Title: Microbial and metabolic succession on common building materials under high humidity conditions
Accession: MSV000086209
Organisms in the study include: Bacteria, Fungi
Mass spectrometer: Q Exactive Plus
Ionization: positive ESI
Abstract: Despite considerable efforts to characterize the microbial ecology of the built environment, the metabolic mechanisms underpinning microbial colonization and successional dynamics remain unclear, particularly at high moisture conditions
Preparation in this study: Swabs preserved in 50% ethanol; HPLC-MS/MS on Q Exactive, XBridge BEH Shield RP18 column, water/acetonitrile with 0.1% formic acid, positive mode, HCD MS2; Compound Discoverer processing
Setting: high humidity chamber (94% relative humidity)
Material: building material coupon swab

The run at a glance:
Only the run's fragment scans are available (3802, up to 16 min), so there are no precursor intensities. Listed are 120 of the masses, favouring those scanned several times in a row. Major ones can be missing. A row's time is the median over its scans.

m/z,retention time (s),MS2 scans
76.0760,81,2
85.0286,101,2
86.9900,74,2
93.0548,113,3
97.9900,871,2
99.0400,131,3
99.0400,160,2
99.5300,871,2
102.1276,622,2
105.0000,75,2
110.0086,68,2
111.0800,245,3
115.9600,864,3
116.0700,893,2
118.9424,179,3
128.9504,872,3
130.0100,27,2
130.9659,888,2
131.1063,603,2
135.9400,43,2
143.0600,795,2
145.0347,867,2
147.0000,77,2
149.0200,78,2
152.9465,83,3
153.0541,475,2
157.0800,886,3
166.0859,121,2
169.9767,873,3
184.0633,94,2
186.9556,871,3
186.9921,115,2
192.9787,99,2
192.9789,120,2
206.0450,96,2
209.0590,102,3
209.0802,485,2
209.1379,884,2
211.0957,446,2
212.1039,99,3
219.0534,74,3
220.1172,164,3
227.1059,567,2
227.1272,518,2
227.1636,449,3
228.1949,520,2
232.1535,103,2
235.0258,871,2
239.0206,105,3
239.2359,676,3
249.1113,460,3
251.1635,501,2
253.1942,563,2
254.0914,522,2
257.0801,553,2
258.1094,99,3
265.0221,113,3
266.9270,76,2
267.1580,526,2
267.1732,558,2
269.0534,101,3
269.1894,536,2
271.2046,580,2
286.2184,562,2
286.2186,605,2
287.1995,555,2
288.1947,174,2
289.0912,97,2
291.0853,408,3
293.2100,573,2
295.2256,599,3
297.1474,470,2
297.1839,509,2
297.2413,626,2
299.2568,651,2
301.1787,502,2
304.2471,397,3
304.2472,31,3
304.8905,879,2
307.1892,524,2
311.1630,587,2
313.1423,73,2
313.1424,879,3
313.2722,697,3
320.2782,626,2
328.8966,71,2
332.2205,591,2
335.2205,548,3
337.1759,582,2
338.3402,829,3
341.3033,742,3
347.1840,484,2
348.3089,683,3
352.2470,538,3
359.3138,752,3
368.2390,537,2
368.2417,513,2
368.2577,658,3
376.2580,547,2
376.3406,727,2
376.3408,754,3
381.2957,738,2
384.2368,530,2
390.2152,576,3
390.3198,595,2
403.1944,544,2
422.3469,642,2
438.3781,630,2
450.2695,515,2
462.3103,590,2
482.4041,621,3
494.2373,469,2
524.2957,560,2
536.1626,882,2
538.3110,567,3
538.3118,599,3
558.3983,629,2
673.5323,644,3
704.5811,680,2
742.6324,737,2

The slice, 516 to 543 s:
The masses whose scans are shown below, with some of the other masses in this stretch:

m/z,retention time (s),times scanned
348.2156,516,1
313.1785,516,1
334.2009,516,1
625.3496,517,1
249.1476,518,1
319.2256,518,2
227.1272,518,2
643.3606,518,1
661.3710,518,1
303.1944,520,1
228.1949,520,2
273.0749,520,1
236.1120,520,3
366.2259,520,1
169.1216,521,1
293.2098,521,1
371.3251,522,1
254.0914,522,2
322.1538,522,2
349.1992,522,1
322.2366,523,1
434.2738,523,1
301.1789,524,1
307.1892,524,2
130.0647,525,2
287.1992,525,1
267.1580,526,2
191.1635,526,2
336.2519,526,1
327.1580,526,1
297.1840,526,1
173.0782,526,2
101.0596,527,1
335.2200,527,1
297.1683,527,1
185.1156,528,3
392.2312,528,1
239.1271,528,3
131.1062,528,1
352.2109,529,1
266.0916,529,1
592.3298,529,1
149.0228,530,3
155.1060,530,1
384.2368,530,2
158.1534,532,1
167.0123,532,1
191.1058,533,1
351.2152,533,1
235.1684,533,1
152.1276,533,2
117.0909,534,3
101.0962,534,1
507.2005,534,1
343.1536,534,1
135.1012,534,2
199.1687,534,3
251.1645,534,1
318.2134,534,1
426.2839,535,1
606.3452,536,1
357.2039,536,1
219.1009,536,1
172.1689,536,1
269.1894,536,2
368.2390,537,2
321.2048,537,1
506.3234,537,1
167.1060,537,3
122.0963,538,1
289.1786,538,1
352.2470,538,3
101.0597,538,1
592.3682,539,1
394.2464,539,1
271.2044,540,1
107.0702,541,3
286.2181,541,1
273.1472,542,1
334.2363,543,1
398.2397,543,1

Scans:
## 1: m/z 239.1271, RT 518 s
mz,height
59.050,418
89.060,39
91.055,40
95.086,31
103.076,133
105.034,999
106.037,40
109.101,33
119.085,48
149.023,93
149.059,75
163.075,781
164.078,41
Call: C13H19O4+; most likely C13H18O4 as [M+H]+. No structure assigned.
Structure candidates for C13H18O4 [M+H]+, most likely first: 2-[2-(2-methoxyethoxy)ethoxy]-1-phenylethanone, COCCOCCOCC(=O)c1ccccc1: 0.14; 1-(2-hydroxypropoxy)propan-2-yl benzoate, CC(O)COCC(C)OC(=O)c1ccccc1: 0.09; not listed: 0.77
Assigned peaks: 59.050 C3H7O+; 103.076 C5H11O2+; 105.034 C7H5O+; 119.085 C9H11+; 149.059 C9H9O2+ (C4H10O2 lost); 163.075 C10H11O2+ (C3H8O2 lost)

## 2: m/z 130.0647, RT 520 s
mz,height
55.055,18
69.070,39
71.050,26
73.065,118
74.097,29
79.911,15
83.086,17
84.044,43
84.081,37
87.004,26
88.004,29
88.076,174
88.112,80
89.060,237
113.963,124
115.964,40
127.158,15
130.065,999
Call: By mass alone: 71.050 C4H7O+, 69.070 C5H9+, 55.055 C4H7+. Formula: undetermined. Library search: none.

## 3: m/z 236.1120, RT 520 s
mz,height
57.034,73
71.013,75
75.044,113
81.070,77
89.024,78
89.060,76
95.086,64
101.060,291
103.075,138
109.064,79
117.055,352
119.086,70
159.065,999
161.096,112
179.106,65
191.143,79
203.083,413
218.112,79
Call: C9H18NO6+; most likely C9H14O6 as [M+NH4]+. No structure assigned.
Structure candidates for C9H14O6 [M+NH4]+, most likely first: 1,1-diacetyloxypropan-2-yl acetate, CC(=O)OC(C)C(OC(C)=O)OC(C)=O: 0.29; triacetin, CC(=O)OCC(COC(C)=O)OC(C)=O: 0.18; 3,3-diacetyloxypropyl acetate, CC(=O)OCCC(OC(C)=O)OC(C)=O: 0.08; 1,1-diacetyloxypropyl acetate, CCC(OC(C)=O)(OC(C)=O)OC(C)=O: 0.04; ethyl 2,2-diacetyloxypropanoate, CCOC(=O)C(C)(OC(C)=O)OC(C)=O: 0.04; not listed: 0.37
Assigned peaks: 57.034 C3H5O+; 71.013 C3H3O2+; 75.044 C3H7O2+; 81.070 C6H9+; 89.024 C3H5O3+; 89.060 C4H9O2+; 95.086 C7H11+; 101.060 C5H9O2+; 103.075 C5H11O2+; 109.064 C7H9O+; 117.055 C5H9O3+; 159.065 C7H11O4+ (C2H7NO2 lost)

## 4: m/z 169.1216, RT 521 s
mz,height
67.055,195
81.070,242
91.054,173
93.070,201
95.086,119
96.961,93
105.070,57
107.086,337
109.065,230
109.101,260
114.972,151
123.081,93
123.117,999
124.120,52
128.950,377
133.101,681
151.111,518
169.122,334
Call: C10H17O2+; most likely C10H16O2 as [M+H]+. No structure assigned.
Assigned peaks: 67.055 C5H7+; 81.070 C6H9+ (C4H8O2 lost); 91.054 C7H7+; 93.070 C7H9+ (C3H8O2 lost); 95.086 C7H11+ (C3H6O2 lost); 105.070 C8H9+; 107.086 C8H11+ (C2H6O2 lost); 109.065 C7H9O+ (C3H8O lost); 109.101 C8H13+ (C2H4O2 lost); 123.081 C8H11O+ (C2H6O lost); 123.117 C9H15+ (CH2O2 lost); 133.101 C10H13+ (2 H2O lost); 151.111 C10H15O+ (H2O lost); 169.122 precursor

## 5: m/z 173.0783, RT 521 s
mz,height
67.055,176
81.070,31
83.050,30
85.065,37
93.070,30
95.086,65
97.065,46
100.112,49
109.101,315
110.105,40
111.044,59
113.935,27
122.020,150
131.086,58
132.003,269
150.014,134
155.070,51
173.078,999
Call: Ion formula probably C6H14NaO4+. The call may need more than this one scan.

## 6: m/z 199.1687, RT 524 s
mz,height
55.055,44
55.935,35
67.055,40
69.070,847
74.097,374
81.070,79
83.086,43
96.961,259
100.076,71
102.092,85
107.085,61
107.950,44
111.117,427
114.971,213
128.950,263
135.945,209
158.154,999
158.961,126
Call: C12H23O2+; most likely C12H22O2 as [M+H]+. No structure assigned. Some main peaks are unassigned, so the spectrum may be mixed.

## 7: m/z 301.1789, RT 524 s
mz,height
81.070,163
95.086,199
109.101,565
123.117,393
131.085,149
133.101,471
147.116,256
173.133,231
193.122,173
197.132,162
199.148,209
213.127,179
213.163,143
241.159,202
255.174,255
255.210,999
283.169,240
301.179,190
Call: Ion formula C19H25O3+; adduct and structure open.
Assigned peaks: 81.070 C6H9+; 95.086 C7H11+; 109.101 C8H13+; 123.117 C9H15+; 131.085 C10H11+; 133.101 C10H13+; 147.116 C11H15+; 173.133 C13H17+; 193.122 C12H17O2+; 197.132 C15H17+; 199.148 C15H19+; 213.127 C15H17O+ (C4H8O2 lost); 213.163 C16H21+ (C3H4O3 lost); 241.159 C17H21O+ (C2H4O2 lost); 255.174 C18H23O+ (CH2O2 lost); 283.169 C19H23O2+ (H2O lost); 301.179 precursor

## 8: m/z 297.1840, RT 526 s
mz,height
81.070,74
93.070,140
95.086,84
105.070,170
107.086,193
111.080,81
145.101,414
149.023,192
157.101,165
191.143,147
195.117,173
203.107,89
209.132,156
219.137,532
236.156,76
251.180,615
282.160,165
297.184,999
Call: Ion formula probably C20H25O2+. A better scan would help confirm this.
Assigned peaks: 81.070 C6H9+; 93.070 C7H9+; 95.086 C7H11+; 105.070 C8H9+; 107.086 C8H11+; 111.080 C7H11O+; 145.101 C11H13+; 157.101 C12H13+; 191.143 C13H19O+; 195.117 C15H15+; 203.107 C13H15O2+ (C7H10 lost); 209.132 C16H17+ (C4H8O2 lost); 219.137 C14H19O2+ (C6H6 lost); 236.156 C18H20+•; 251.180 C19H23+ (CH2O2 lost); 282.160 C19H22O2+•; 297.184 precursor

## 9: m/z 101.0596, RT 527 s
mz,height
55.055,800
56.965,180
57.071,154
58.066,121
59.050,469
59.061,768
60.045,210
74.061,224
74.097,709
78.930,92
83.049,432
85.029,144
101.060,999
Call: Likely 5-valerolactone, O=C1CCCCO1 or a close isomer (C5H8O2, [M+H]+).

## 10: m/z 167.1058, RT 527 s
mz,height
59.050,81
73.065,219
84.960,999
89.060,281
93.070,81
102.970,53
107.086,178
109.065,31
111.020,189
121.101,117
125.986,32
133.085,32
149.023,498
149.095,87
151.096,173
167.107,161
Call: C10H15O2+; most likely C10H14O2 as [M+H]+. No structure assigned. Some main peaks are unassigned, so the spectrum may be mixed.

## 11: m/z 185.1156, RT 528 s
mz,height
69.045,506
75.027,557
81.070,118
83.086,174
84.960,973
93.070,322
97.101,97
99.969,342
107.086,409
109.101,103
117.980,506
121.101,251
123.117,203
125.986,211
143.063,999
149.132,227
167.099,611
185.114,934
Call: By mass alone: 123.117 C9H15+, 121.101 C9H13+, 109.101 C8H13+, 107.086 C8H11+, 97.101 C7H13+, 93.070 C7H9+, 83.086 C6H11+, 81.070 C6H9+. Formula: undetermined. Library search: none.

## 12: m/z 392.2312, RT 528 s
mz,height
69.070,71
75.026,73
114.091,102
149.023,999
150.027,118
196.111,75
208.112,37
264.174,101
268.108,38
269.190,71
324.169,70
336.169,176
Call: C24H30N3O2+; most likely C24H29N3O2 as [M+H]+. No structure assigned. A better scan would help confirm this.
Structure candidates for C24H29N3O2 [M+H]+, most likely first: Neoechinulin D, C=CC(C)(C)c1[nH]c2cc(CC=C(C)C)ccc2c1C=C1N=C(O)C(C)N=C1O: 0.06; isoechinulin A, C=CC(C)(C)c1[nH]c2ccc(CC=C(C)C)cc2c1C=C1NC(=O)C(C)NC1=O: 0.05; variecolorin G, C=CC(C)(C)c1[nH]c2c(CC=C(C)C)cccc2c1C=C1N=C(O)C(C)N=C1O: 0.03; not listed: 0.86
Assigned peaks: 69.070 C5H9+; 114.091 C6H12NO+; 196.111 C14H14N+; 264.174 C19H22N+; 269.190 C19H25O+; 324.169 C19H22N3O2+ (C5H8 lost); 336.169 C20H22N3O2+ (C4H8 lost)

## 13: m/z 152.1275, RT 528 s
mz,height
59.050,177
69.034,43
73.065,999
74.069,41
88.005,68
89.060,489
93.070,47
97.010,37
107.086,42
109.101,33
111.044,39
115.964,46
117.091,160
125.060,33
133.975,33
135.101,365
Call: Tentatively 2-(2-Ethoxyethoxy)ethanol, CCOCCOCCO or a related isomer (C6H14O3, [M+NH4]+). Class: Organooxygen compounds.
Structure candidates for C6H14O3 [M+NH4]+, most likely first: 2-(2-Ethoxyethoxy)ethanol, CCOCCOCCO: 0.50; not listed: 0.50
Assigned peaks: 59.050 C3H7O+; 69.034 C4H5O+; 73.065 C4H9O+; 89.060 C4H9O2+; 117.091 C6H13O2+ (H2O + NH3 lost); 135.101 C6H15O3+ (NH3 lost)

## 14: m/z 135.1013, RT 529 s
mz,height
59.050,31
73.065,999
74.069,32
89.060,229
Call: Likely 2-(2-Ethoxyethoxy)ethanol, CCOCCOCCO (C6H14O3, [M+H]+).
Structure candidates for C6H14O3 [M+H]+, most likely first: 2-(2-Ethoxyethoxy)ethanol, CCOCCOCCO: 0.80; not listed: 0.20
Assigned peaks: 73.065 C4H9O+ (piece *CCOCC); 89.060 C4H9O2+ (C2H6O lost)

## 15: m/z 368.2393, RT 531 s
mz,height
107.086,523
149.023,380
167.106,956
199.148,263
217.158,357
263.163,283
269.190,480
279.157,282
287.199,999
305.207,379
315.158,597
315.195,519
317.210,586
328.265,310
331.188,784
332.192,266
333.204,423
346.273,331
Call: Precursor loses H2O + NH3 to 333.204. By mass alone: 107.086 C8H11+. Ranked ion formulas (unconfirmed): C20H34NO5+, score 0.38. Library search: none.

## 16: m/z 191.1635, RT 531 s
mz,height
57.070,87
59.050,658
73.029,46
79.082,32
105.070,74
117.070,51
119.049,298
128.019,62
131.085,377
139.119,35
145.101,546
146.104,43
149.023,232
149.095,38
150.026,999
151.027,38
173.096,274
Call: Ion formula probably C10H23O3+. Some main peaks are unassigned, so the spectrum may be mixed.

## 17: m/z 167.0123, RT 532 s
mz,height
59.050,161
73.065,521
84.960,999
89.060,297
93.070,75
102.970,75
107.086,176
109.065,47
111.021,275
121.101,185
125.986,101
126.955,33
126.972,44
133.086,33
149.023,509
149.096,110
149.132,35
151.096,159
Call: By mass alone: 59.050 C3H7O+. Formula: undetermined. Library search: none.

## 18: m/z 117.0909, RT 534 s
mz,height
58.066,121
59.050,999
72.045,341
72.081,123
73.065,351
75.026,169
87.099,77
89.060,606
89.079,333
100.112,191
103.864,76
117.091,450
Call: Ion formula probably C6H13O2+.
Assigned peaks: 59.050 C3H7O+ (C3H6O lost); 73.065 C4H9O+ (C2H4O lost); 89.060 C4H9O2+ (C2H4 lost); 117.091 precursor

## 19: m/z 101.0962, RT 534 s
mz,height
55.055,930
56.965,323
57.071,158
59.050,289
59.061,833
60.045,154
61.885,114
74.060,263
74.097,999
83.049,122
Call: C6H13O+; most likely C6H12O as [M+H]+. No structure assigned.

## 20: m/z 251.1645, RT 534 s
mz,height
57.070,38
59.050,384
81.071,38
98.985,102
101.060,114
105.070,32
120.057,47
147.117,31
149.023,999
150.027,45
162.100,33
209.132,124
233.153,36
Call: C15H23O3+; most likely C15H22O3 as [M+H]+. No structure assigned. Some main peaks are unassigned, so the spectrum may be mixed.

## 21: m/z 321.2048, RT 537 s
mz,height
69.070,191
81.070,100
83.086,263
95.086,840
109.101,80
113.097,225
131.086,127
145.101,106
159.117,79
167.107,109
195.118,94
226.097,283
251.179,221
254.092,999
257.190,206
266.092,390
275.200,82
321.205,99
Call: Ion formula probably C19H29O4+.
Assigned peaks: 69.070 C5H9+; 81.070 C6H9+; 83.086 C6H11+; 95.086 C7H11+; 109.101 C8H13+; 113.097 C7H13O+; 131.086 C10H11+; 145.101 C11H13+; 159.117 C12H15+; 167.107 C10H15O2+; 257.190 C18H25O+ (CH2O2 + H2O lost); 275.200 C18H27O2+ (CH2O2 lost); 321.205 precursor

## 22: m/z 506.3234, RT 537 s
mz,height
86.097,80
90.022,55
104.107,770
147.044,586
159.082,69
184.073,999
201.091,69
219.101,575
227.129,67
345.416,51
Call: Lipid: LPC 17:2 (C25H48NO7P, [M+H]+).
Assigned peaks: 86.097 C5H12N+; 104.107 C5H14NO+; 147.044 C9H7O2+; 184.073 C5H15NO4P+; 201.091 C13H13O2+; 219.101 C13H15O3+; 227.129 C12H19O4+

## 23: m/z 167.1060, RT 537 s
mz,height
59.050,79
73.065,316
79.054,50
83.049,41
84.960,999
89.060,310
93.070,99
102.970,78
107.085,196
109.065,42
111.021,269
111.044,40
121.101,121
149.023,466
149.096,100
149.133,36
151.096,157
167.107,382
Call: C10H15O2+; most likely C10H14O2 as [M+H]+. No structure assigned. Some main peaks are unassigned, so the spectrum may be mixed.

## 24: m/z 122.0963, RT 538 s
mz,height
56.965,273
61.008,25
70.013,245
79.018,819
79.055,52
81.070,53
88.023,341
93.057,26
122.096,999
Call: Ion formula C8H12N+; adduct and structure open. A better scan would help confirm this. Some main peaks are unassigned, so the spectrum may be mixed.

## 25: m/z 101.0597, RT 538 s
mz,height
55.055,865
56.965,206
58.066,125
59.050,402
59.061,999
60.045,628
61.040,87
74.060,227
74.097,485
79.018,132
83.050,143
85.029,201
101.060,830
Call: Ion formula C5H9O2+; adduct and structure open.

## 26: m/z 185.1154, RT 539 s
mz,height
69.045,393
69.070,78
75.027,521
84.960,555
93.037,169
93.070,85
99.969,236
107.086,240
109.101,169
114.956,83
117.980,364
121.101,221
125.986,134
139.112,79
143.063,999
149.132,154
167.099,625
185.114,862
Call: By mass alone: 121.101 C9H13+, 109.101 C8H13+. Formula: undetermined. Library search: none.

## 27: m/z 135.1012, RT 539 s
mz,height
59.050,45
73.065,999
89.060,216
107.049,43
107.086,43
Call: Likely 2-(2-Ethoxyethoxy)ethanol, CCOCCOCCO (C6H14O3, [M+H]+).
Structure candidates for C6H14O3 [M+H]+, most likely first: 2-(2-Ethoxyethoxy)ethanol, CCOCCOCCO: 0.80; not listed: 0.20
Assigned peaks: 59.050 C3H7O+ (C3H8O2 lost); 73.065 C4H9O+ (piece *CCOCC); 89.060 C4H9O2+ (C2H6O lost)

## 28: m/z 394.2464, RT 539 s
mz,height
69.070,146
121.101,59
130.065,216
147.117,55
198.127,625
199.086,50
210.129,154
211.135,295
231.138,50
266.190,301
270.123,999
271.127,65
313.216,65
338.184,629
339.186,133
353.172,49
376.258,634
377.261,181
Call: C24H32N3O2+; most likely C24H31N3O2 as [M+H]+. No structure assigned. Class: Carboxylic acids and derivatives.
Structure candidates for C24H31N3O2 [M+H]+, most likely first: tardioxopiperazine A, C=CC(C)(C)c1[nH]c2ccc(CC=C(C)C)cc2c1CC1N=C(O)C(C)N=C1O: 0.24; C=CC(C)(C)c1[nH]c2c(CC=C(C)C)cccc2c1CC1NC(=O)C(C)NC1=O: 0.20; CC(C)=CCC12CC3C(=O)NC(C)C(=O)N3C1(CC=C(C)C)Nc1ccccc12: 0.05; CC(C)=CCN1c2ccccc2C2(CC=C(C)C)CC3C(=O)NC(C)C(=O)N3C12: 0.04; not listed: 0.47
Assigned peaks: 69.070 C5H9+; 121.101 C9H13+; 130.065 C9H8N+; 147.117 C11H15+; 198.127 C14H16N+; 199.086 C12H11N2O+; 211.135 C15H17N+•; 231.138 C15H19O2+; 266.190 C19H24N+; 270.123 C15H16N3O2+; 313.216 C21H29O2+ (C3H3N3 lost); 338.184 C20H24N3O2+ (C4H8 lost)

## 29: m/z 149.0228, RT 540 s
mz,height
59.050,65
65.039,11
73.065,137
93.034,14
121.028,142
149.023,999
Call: Ion formula C8H5O3+; adduct and structure open.

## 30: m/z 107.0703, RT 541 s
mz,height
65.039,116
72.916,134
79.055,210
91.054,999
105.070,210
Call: Ion formula C4H11O3+; adduct and structure open. A better scan would help confirm this. Some main peaks are unassigned, so the spectrum may be mixed.

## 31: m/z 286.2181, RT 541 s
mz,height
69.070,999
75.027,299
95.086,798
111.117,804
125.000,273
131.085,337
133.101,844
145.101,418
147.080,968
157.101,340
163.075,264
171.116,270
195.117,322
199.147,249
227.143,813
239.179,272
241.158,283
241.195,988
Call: By mass alone: 171.116 C13H15+, 157.101 C12H13+, 145.101 C11H13+, 133.101 C10H13+, 131.085 C10H11+, 111.117 C8H15+, 95.086 C7H11+, 69.070 C5H9+. Formula: undetermined. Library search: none.

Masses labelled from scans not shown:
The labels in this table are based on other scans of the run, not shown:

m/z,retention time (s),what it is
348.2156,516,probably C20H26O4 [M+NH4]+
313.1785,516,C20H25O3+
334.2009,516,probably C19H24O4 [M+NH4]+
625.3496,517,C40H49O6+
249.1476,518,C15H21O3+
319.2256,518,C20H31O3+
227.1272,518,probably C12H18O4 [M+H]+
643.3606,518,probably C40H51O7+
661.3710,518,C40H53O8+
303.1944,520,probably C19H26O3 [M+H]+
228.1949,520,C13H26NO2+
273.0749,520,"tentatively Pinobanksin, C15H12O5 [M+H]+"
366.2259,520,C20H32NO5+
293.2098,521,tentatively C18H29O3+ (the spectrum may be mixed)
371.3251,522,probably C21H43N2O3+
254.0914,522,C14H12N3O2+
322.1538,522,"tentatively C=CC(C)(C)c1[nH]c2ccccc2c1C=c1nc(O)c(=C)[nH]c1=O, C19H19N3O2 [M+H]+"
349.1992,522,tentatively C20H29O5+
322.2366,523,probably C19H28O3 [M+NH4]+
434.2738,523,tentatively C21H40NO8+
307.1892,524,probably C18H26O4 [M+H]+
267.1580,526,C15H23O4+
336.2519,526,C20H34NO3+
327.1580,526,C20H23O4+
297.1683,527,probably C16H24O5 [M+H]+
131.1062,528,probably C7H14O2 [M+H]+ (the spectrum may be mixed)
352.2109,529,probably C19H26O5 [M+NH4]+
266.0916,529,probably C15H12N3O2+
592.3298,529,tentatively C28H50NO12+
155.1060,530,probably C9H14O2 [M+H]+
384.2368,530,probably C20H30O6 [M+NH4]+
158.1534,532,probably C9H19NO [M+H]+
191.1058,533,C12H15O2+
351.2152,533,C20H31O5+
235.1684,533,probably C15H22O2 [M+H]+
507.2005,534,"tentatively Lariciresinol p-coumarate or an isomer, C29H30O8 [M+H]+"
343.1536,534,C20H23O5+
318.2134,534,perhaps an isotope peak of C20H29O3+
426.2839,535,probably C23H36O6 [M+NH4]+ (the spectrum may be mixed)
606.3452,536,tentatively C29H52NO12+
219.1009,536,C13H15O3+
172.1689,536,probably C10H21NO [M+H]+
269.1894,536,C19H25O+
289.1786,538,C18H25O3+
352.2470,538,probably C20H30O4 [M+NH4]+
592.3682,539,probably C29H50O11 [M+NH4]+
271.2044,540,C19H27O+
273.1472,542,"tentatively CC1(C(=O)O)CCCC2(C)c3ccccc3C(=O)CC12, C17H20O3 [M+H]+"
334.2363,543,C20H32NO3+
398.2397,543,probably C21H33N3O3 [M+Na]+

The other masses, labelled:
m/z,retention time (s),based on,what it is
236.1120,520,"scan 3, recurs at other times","probably C9H14O6 [M+NH4]+ (perhaps background, or a peak's tail)"
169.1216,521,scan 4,probably C10H16O2 [M+H]+
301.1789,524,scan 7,C19H25O3+
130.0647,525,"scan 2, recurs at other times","unlabelled (perhaps background, or a peak's tail)"
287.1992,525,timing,probably [M+H-H2O]+ of the molecule that gives 322.2366 (C19H28O3)
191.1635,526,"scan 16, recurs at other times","tentatively C10H23O3+ (the spectrum may be mixed) (perhaps background, or a peak's tail)"
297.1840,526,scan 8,tentatively C20H25O2+
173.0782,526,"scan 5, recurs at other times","tentatively C6H14NaO4+ (perhaps background, or a peak's tail)"
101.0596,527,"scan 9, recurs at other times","likely 5-valerolactone or an isomer, C5H8O2 [M+H]+ (perhaps background, or a peak's tail)"
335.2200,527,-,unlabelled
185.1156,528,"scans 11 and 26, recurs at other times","unlabelled (perhaps background, or a peak's tail)"
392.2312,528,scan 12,probably C24H29N3O2 [M+H]+
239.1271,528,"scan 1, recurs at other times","probably C13H18O4 [M+H]+ (perhaps background, or a peak's tail)"
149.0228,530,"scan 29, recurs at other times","probably C8H5O3+ (perhaps background, or a peak's tail)"
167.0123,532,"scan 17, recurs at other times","unlabelled (perhaps background, or a peak's tail)"
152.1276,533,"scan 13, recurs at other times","tentatively 2-(2-Ethoxyethoxy)ethanol or an isomer, C6H14O3 [M+NH4]+, usually a lab contaminant (perhaps background, or a peak's tail)"
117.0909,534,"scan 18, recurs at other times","tentatively C6H13O2+ (perhaps background, or a peak's tail)"
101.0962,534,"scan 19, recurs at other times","probably C6H12O [M+H]+ (perhaps background, or a peak's tail)"
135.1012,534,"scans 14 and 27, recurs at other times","likely 2-(2-Ethoxyethoxy)ethanol, C6H14O3 [M+H]+, usually a lab contaminant (perhaps background, or a peak's tail)"
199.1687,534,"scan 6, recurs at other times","probably C12H22O2 [M+H]+ (the spectrum may be mixed) (perhaps background, or a peak's tail)"
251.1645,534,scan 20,probably C15H22O3 [M+H]+ (the spectrum may be mixed)
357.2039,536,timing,probably [M+Na]+ of the molecule that gives 352.2470 (C20H30O4)
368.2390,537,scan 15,unlabelled
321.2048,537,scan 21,tentatively C19H29O4+
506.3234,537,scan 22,"LPC 17:2, C25H48NO7P [M+H]+"
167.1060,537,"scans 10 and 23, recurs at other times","probably C10H14O2 [M+H]+ (the spectrum may be mixed) (perhaps background, or a peak's tail)"
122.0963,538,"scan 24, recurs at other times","probably C8H12N+ (the spectrum may be mixed) (perhaps background, or a peak's tail)"
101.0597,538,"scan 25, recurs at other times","probably C5H9O2+ (perhaps background, or a peak's tail)"
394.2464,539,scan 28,probably C24H31N3O2 [M+H]+
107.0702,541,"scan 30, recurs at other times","probably C4H11O3+ (the spectrum may be mixed) (perhaps background, or a peak's tail)"
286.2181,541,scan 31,unlabelled

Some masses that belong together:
- At 523 s, 2 masses probably come from one molecule, C19H28O3: 322.2366 [M+NH4]+ and 287.1992 [M+H-H2O]+.
- At 538 s, 2 masses probably come from one molecule, C20H30O4: 352.2470 [M+NH4]+ and 357.2039 [M+Na]+.